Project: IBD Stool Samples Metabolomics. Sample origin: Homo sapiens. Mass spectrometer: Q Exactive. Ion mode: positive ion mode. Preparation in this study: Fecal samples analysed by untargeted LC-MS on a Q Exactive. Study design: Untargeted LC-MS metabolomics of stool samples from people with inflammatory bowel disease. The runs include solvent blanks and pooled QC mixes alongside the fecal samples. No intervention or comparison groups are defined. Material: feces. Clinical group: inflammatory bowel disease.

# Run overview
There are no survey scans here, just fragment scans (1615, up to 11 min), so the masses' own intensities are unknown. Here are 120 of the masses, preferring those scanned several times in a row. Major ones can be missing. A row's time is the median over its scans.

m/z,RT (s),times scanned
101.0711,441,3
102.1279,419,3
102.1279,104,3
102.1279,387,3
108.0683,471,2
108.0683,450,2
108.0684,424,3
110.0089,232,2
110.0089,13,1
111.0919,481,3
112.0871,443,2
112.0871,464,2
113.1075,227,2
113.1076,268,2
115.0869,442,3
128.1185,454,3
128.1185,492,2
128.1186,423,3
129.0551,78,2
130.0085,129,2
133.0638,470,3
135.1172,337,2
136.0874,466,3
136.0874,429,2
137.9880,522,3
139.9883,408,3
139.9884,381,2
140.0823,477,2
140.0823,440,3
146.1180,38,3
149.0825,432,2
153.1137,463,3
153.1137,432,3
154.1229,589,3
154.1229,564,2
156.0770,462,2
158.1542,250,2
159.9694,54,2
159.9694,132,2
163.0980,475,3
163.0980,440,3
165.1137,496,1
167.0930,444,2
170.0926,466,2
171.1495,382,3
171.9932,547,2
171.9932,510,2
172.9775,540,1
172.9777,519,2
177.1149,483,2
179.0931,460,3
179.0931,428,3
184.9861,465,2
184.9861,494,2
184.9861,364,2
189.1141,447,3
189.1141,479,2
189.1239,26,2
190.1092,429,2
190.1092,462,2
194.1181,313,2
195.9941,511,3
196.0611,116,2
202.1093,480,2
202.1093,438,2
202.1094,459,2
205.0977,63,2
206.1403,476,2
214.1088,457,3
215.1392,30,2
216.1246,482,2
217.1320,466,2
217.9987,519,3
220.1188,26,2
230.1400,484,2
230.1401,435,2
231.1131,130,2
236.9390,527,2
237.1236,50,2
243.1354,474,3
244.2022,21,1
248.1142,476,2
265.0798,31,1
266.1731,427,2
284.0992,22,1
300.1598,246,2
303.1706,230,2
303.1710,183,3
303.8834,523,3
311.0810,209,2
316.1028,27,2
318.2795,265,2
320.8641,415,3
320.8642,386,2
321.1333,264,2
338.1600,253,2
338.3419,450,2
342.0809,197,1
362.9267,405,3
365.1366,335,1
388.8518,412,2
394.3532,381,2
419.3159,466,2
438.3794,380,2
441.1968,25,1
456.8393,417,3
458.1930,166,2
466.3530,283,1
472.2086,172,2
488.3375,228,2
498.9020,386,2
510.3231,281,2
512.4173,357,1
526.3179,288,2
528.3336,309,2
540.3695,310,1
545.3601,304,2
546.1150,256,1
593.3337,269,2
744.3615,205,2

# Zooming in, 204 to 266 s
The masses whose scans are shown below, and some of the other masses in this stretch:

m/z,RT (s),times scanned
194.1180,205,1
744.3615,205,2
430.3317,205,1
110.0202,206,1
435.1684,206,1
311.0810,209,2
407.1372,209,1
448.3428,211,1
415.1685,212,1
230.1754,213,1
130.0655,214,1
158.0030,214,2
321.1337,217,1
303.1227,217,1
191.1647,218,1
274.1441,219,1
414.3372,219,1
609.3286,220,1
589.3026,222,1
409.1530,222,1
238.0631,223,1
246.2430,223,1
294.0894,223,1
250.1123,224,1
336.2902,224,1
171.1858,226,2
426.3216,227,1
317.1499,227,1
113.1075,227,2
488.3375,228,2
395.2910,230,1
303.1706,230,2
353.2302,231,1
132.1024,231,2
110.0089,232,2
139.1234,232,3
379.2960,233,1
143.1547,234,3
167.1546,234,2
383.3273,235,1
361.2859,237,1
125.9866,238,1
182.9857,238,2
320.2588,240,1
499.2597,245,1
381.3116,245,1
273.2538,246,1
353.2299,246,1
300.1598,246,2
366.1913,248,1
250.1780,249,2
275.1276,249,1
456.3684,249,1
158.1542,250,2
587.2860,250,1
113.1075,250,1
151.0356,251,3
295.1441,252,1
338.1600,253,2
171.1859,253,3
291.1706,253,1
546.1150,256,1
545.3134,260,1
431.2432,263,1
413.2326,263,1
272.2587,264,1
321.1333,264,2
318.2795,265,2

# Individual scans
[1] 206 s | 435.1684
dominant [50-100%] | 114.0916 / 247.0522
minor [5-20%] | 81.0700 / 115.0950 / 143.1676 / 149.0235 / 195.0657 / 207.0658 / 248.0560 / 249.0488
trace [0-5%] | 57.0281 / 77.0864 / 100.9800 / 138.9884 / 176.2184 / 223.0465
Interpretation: Low-mass fragments fit 114.0916 C6H12NO+, 81.0700 C6H9+. Formula: undetermined. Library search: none.

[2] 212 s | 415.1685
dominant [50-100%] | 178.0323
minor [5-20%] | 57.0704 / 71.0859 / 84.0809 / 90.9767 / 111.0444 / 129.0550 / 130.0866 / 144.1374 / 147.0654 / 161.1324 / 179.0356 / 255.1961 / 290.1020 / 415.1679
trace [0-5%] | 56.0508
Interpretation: Tentatively Diltiazem, COc1ccc(C2Sc3ccccc3N(CCN(C)C)C(=O)C2OC(C)=O)cc1 (C22H26N2O4S, [M+H]+).
Peaks:
- 415.1679 precursor
- 178.0323 C9H8NOS+
- 161.1324 C12H17+
- 147.0654 C6H11O4+
- 130.0866 C6H12NO2+
- 129.0550 C6H9O3+
- 111.0444 C6H7O2+
- 84.0809 C5H10N+
- 71.0859 C5H11+
- 57.0704 C4H9+
Ranked candidates for C22H26N2O4S [M+H]+:
- Diltiazem, COc1ccc(C2Sc3ccccc3N(CCN(C)C)C(=O)C2OC(C)=O)cc1, p=0.62
- not listed, p=0.38

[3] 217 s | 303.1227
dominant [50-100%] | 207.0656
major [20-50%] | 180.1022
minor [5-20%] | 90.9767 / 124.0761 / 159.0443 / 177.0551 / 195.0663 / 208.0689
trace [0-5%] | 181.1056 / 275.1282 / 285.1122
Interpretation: Tentatively mycophenolic acid, COc1c(C)c2c(c(O)c1CC=C(C)CCC(=O)O)C(=O)OC2 or a related isomer (C17H20O6, [M+H-H2O]+). This ion alone may not settle the call.
Peaks:
- 275.1282 C16H19O4+ (loss of CO)
- 207.0656 C11H11O4+ (loss of C6H8O)
- 195.0663 C10H11O4+
- 177.0551 C10H9O3+
- 159.0443 C10H7O2+

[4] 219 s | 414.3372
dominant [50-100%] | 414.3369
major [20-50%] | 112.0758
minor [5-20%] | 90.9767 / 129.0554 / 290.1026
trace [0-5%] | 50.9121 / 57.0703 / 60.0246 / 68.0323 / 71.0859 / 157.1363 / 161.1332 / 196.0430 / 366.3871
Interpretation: Ion formula probably C27H44NO2+.
Peaks:
- 414.3369 precursor
- 161.1332 C12H17+
- 112.0758 C6H10NO+
- 71.0859 C5H11+
- 57.0703 C4H9+
Ranked candidates for C27H43NO2 [M+H]+:
- CC(C)CCCC(C)C1CCC2C3CC(=O)C4=CC(=NO)CCC4(C)C3CCC12C, p=0.15
- CC(C)CCCC(C)C1CCC2C3CC(=O)C4=CNC(=O)CCC4(C)C3CCC12C, p=0.07
- CC(CN1CCCC(=O)C1)C1CCC2C3CC=C4CC(O)CCC4(C)C3CCC12C, p=0.04
- CC(CN1CCC(=O)CC1)C1CCC2C3CC=C4CC(O)CCC4(C)C3CCC12C, p=0.04
- not listed, p=0.70

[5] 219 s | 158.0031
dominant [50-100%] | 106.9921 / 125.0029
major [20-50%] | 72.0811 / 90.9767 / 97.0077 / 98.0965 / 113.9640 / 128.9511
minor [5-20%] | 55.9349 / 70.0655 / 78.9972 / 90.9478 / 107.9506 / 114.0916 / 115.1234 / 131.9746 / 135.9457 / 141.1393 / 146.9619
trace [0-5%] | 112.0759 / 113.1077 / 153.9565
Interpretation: Formula: undetermined. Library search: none.

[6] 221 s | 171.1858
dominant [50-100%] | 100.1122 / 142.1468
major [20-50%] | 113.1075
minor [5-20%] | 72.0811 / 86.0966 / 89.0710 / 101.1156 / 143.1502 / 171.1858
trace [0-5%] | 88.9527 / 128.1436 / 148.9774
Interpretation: C10H23N2+; most likely C10H22N2 as [M+H]+. No structure assigned.
Peaks:
- 171.1858 precursor
- 128.1436 C8H18N+ (loss of C2H5N)
- 113.1075 C6H13N2+ (loss of C4H10)
- 100.1122 C6H14N+ (loss of C4H9N)
- 86.0966 C5H12N+ (loss of C5H11N)
- 72.0811 C4H10N+ (loss of C6H13N)
Ranked candidates for C10H22N2 [M+H]+:
- N,N,N',N'-tetraethylethene-1,2-diamine, CCN(C=CN(CC)CC)CC, p=0.17
- not listed, p=0.83

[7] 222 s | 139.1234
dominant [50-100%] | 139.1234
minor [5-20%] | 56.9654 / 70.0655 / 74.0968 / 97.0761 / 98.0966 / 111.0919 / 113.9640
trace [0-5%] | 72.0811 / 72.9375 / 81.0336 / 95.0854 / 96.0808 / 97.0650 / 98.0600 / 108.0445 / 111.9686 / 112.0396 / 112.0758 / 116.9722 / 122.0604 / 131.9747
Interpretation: Ion formula probably C8H15N2+. This spectrum alone may not be enough to confirm it.
Peaks:
- 139.1234 precursor
- 111.0919 C6H11N2+ (loss of C2H4)
- 98.0966 C6H12N+ (loss of C2H3N)
- 97.0761 C5H9N2+ (loss of C3H6)
- 96.0808 C6H10N+ (loss of C2H5N)
- 95.0854 C7H11+ (loss of CH4N2)
- 74.0968 C4H12N+ (loss of C4H3N)
- 72.0811 C4H10N+ (loss of C4H5N)
- 70.0655 C4H8N+ (loss of C4H7N)

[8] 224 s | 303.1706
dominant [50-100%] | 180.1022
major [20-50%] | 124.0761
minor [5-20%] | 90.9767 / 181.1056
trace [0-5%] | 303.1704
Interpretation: Ion formula probably C17H23N2O3+.
Peaks:
- 303.1704 precursor
- 180.1022 C10H14NO2+
- 124.0761 C7H10NO+

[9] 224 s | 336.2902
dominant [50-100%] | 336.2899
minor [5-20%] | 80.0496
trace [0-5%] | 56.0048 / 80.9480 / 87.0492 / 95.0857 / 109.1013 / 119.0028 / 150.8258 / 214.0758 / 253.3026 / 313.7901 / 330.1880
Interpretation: Composition C21H38NO2+; not identified further.

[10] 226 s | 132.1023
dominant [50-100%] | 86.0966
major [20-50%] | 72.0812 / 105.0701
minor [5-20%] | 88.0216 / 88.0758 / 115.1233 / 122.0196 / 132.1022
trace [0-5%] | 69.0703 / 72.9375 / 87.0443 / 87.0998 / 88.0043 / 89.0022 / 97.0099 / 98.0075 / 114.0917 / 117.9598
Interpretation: Tentatively Leucine, CC(C)CC(N)C(=O)O or a related isomer (C6H13NO2, [M+H]+).
Peaks:
- 132.1022 precursor
- 114.0917 C6H12NO+ (loss of H2O)
- 88.0758 C4H10NO+ (loss of C2H4O)
- 87.0443 C4H7O2+ (loss of C2H7N)
- 86.0966 C5H12N+ (loss of CH2O2)
- 72.0812 C4H10N+ (loss of C2H4O2)
- 69.0703 C5H9+ (loss of CH5NO2)

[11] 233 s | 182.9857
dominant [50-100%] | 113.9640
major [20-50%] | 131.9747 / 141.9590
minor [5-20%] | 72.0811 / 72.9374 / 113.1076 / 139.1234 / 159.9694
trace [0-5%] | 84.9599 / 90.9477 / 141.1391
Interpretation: Reads as inorganic or metal-containing ion.

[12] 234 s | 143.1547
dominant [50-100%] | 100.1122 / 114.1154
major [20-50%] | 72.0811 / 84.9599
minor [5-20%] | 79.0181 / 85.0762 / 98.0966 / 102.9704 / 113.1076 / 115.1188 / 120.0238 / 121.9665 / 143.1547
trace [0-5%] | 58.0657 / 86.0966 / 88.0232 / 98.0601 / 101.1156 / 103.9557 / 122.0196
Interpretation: C8H19N2+; most likely C8H18N2 as [M+H]+. No structure assigned.
Peaks:
- 143.1547 precursor
- 113.1076 C6H13N2+ (loss of C2H6)
- 100.1122 C6H14N+ (loss of C2H5N)
- 98.0966 C6H12N+ (loss of C2H7N)
- 86.0966 C5H12N+ (loss of C3H7N)
- 85.0762 C4H9N2+ (loss of C4H10)
- 72.0811 C4H10N+ (loss of C4H9N)

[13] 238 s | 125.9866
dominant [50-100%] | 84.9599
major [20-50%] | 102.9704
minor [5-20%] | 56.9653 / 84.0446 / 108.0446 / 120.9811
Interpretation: Probably not a sample metabolite as such: calcium adduct ion, CaC3H4NO2+.

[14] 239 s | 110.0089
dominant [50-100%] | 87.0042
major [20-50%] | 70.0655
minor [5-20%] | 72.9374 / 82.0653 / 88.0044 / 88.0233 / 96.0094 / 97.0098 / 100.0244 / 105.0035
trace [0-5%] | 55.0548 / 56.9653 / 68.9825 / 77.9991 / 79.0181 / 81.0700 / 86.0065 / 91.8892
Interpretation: Probably not a sample metabolite as such: magnesium adduct ion, MgC3H4NO2+.

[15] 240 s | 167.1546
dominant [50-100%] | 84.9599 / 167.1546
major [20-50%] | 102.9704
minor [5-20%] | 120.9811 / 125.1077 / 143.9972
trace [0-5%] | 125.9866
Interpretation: Ion formula probably C10H19N2+. This spectrum alone may not be enough to confirm it. Some main peaks are unassigned, so the spectrum may be mixed.

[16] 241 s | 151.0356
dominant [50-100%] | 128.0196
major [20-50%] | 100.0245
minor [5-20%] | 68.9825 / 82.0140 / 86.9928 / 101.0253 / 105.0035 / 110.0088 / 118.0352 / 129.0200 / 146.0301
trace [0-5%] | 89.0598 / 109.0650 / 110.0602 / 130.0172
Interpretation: Probably not a sample metabolite as such: magnesium adduct ion, MgC5H7N2O2+.

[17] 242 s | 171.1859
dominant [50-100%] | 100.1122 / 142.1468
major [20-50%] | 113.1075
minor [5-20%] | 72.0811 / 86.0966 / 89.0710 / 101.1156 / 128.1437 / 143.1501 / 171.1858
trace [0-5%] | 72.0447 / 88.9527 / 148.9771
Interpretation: C10H23N2+; most likely C10H22N2 as [M+H]+. No structure assigned.
Peaks:
- 171.1858 precursor
- 128.1437 C8H18N+ (loss of C2H5N)
- 113.1075 C6H13N2+ (loss of C4H10)
- 100.1122 C6H14N+ (loss of C4H9N)
- 86.0966 C5H12N+ (loss of C5H11N)
- 72.0811 C4H10N+ (loss of C6H13N)
Ranked candidates for C10H22N2 [M+H]+:
- N,N,N',N'-tetraethylethene-1,2-diamine, CCN(C=CN(CC)CC)CC, p=0.17
- not listed, p=0.83

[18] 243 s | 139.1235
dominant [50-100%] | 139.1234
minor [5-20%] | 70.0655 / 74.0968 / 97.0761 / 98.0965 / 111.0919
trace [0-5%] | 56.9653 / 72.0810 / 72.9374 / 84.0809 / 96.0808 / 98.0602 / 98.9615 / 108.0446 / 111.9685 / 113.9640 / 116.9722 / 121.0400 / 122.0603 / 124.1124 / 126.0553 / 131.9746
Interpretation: Ion formula probably C8H15N2+. This spectrum alone may not be enough to confirm it.
Peaks:
- 139.1234 precursor
- 111.0919 C6H11N2+ (loss of C2H4)
- 98.0965 C6H12N+ (loss of C2H3N)
- 97.0761 C5H9N2+ (loss of C3H6)
- 96.0808 C6H10N+ (loss of C2H5N)
- 84.0809 C5H10N+ (loss of C3H5N)
- 74.0968 C4H12N+ (loss of C4H3N)
- 72.0810 C4H10N+ (loss of C4H5N)
- 70.0655 C4H8N+ (loss of C4H7N)

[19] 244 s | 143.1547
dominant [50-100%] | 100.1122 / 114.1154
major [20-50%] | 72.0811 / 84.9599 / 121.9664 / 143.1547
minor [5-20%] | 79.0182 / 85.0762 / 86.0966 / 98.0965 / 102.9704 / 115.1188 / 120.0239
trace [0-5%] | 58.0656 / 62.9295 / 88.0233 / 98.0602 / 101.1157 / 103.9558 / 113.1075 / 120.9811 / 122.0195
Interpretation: C8H19N2+; most likely C8H18N2 as [M+H]+. No structure assigned.
Peaks:
- 143.1547 precursor
- 113.1075 C6H13N2+ (loss of C2H6)
- 100.1122 C6H14N+ (loss of C2H5N)
- 98.0965 C6H12N+ (loss of C2H7N)
- 86.0966 C5H12N+ (loss of C3H7N)
- 85.0762 C4H9N2+ (loss of C4H10)
- 72.0811 C4H10N+ (loss of C4H9N)
- 58.0656 C3H8N+ (loss of C5H11N)

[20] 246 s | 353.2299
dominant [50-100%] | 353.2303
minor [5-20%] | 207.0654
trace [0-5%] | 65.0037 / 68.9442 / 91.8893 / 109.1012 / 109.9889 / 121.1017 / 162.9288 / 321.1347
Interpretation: Ion formula probably C18H34NaO5+. This scan alone may not settle the call.

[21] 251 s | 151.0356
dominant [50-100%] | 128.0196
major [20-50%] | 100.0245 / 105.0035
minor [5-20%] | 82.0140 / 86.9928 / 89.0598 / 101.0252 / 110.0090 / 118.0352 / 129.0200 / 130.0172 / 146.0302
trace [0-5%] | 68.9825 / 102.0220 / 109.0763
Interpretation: Probably not a sample metabolite as such: magnesium adduct ion, MgC5H7N2O2+.

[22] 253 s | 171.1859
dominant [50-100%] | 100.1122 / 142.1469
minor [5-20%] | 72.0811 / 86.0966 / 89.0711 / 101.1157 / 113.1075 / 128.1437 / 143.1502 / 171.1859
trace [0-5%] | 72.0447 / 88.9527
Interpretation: C10H23N2+; most likely C10H22N2 as [M+H]+. No structure assigned.
Peaks:
- 171.1859 precursor
- 128.1437 C8H18N+ (loss of C2H5N)
- 113.1075 C6H13N2+ (loss of C4H10)
- 100.1122 C6H14N+ (loss of C4H9N)
- 86.0966 C5H12N+ (loss of C5H11N)
- 72.0811 C4H10N+ (loss of C6H13N)
Ranked candidates for C10H22N2 [M+H]+:
- N,N,N',N'-tetraethylethene-1,2-diamine, CCN(C=CN(CC)CC)CC, p=0.17
- not listed, p=0.83

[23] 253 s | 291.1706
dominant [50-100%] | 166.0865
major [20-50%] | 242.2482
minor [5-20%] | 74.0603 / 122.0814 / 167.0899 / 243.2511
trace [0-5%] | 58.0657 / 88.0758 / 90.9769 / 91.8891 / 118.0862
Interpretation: Ion formula probably C16H23N2O3+.
Peaks:
- 166.0865 C9H12NO2+
- 122.0814 C4H12NO3+
- 88.0758 C4H10NO+
- 74.0603 C3H8NO+

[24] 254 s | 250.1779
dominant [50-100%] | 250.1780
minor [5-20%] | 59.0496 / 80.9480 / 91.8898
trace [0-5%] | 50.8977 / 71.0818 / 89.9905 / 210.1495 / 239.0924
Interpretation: Composition C13H25NNaO2+; not identified further. This ion alone may not settle the call.

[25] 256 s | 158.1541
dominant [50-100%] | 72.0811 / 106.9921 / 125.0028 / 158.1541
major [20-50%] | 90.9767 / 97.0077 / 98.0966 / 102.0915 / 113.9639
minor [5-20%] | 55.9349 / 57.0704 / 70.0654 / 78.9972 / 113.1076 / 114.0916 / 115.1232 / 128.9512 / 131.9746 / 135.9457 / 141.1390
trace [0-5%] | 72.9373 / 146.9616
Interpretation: Ion formula probably C9H20NO+. Some main peaks are unassigned, so the spectrum may be mixed.

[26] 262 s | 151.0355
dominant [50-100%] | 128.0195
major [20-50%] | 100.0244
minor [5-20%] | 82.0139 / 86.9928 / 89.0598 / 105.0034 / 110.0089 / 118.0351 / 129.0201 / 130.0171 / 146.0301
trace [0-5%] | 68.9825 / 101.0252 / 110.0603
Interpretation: Probably not a sample metabolite as such: magnesium adduct ion, MgC5H7N2O2+.

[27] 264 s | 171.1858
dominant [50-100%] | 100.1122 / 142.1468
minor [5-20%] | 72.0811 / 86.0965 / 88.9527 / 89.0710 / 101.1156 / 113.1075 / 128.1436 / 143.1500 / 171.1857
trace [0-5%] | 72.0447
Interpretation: C10H23N2+; most likely C10H22N2 as [M+H]+. No structure assigned.
Peaks:
- 171.1857 precursor
- 128.1436 C8H18N+ (loss of C2H5N)
- 113.1075 C6H13N2+ (loss of C4H10)
- 100.1122 C6H14N+ (loss of C4H9N)
- 86.0965 C5H12N+ (loss of C5H11N)
- 72.0811 C4H10N+ (loss of C6H13N)
Ranked candidates for C10H22N2 [M+H]+:
- N,N,N',N'-tetraethylethene-1,2-diamine, CCN(C=CN(CC)CC)CC, p=0.17
- not listed, p=0.83

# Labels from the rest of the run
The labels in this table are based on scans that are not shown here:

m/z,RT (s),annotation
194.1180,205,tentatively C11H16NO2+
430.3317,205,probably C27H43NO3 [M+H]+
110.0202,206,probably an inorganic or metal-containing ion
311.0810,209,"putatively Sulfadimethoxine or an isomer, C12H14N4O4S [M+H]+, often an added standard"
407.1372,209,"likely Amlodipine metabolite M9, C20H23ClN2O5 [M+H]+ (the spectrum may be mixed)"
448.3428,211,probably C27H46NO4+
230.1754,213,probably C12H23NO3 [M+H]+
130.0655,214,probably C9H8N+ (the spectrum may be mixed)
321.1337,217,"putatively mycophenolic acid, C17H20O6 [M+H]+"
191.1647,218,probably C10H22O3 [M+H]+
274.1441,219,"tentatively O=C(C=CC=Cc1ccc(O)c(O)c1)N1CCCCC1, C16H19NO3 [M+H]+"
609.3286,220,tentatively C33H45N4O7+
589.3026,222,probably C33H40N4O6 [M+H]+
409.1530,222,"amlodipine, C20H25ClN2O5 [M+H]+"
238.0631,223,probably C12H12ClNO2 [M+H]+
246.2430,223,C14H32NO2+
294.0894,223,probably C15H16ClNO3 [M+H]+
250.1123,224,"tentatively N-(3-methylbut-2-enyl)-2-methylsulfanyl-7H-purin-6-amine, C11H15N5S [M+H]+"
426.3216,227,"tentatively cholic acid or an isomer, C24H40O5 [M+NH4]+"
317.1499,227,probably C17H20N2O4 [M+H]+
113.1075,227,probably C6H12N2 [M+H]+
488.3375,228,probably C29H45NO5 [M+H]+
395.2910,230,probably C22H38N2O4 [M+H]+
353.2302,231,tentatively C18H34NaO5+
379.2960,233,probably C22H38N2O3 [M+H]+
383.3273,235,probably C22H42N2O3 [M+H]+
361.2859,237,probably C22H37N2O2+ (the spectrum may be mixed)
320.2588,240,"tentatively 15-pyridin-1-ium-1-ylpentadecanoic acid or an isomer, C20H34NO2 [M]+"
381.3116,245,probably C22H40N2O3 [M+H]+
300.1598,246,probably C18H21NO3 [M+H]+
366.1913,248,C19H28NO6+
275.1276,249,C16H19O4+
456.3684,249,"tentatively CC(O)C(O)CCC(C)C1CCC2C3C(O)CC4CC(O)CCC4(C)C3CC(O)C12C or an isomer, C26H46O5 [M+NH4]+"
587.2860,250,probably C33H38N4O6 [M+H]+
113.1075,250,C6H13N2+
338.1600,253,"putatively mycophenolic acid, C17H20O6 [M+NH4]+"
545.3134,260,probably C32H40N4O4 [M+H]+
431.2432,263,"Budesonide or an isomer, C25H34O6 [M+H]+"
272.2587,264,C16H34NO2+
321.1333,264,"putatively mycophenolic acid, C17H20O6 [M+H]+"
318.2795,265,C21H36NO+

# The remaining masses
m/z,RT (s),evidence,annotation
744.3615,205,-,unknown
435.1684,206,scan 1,unknown
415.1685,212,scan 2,"tentatively Diltiazem, C22H26N2O4S [M+H]+"
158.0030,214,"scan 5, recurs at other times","unknown (perhaps background, or a peak's tail)"
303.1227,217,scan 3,"tentatively mycophenolic acid or an isomer, C17H20O6 [M+H-H2O]+"
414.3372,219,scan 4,tentatively C27H44NO2+
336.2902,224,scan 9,probably C21H38NO2+
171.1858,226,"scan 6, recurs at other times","probably C10H22N2 [M+H]+ (perhaps background, or a peak's tail)"
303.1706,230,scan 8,tentatively C17H23N2O3+
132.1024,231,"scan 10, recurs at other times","tentatively Leucine or an isomer, C6H13NO2 [M+H]+ (perhaps background, or a peak's tail)"
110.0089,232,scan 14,probably a magnesium adduct ion
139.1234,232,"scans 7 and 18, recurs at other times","tentatively C8H15N2+ (perhaps background, or a peak's tail)"
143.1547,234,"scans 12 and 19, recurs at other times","probably C8H18N2 [M+H]+ (perhaps background, or a peak's tail)"
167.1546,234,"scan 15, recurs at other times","tentatively C10H19N2+ (the spectrum may be mixed) (perhaps background, or a peak's tail)"
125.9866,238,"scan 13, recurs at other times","probably a calcium adduct ion (perhaps background, or a peak's tail)"
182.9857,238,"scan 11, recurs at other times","probably an inorganic or metal-containing ion (perhaps background, or a peak's tail)"
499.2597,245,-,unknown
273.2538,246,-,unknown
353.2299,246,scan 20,tentatively C18H34NaO5+
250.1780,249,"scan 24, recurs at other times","probably C13H25NNaO2+ (perhaps background, or a peak's tail)"
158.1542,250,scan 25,tentatively C9H20NO+ (the spectrum may be mixed)
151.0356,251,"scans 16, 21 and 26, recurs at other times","probably a magnesium adduct ion (perhaps background, or a peak's tail)"
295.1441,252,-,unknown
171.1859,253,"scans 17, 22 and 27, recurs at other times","probably C10H22N2 [M+H]+ (perhaps background, or a peak's tail)"
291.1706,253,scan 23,tentatively C16H23N2O3+
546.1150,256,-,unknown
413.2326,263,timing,probably [M+H-H2O]+ of the molecule that gives 431.2432 (Budesonide or an isomer)

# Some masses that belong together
- At 263 s, 2 masses probably come from one molecule, Budesonide or an isomer (C25H34O6): 431.2432 [M+H]+ and 413.2326 [M+H-H2O]+.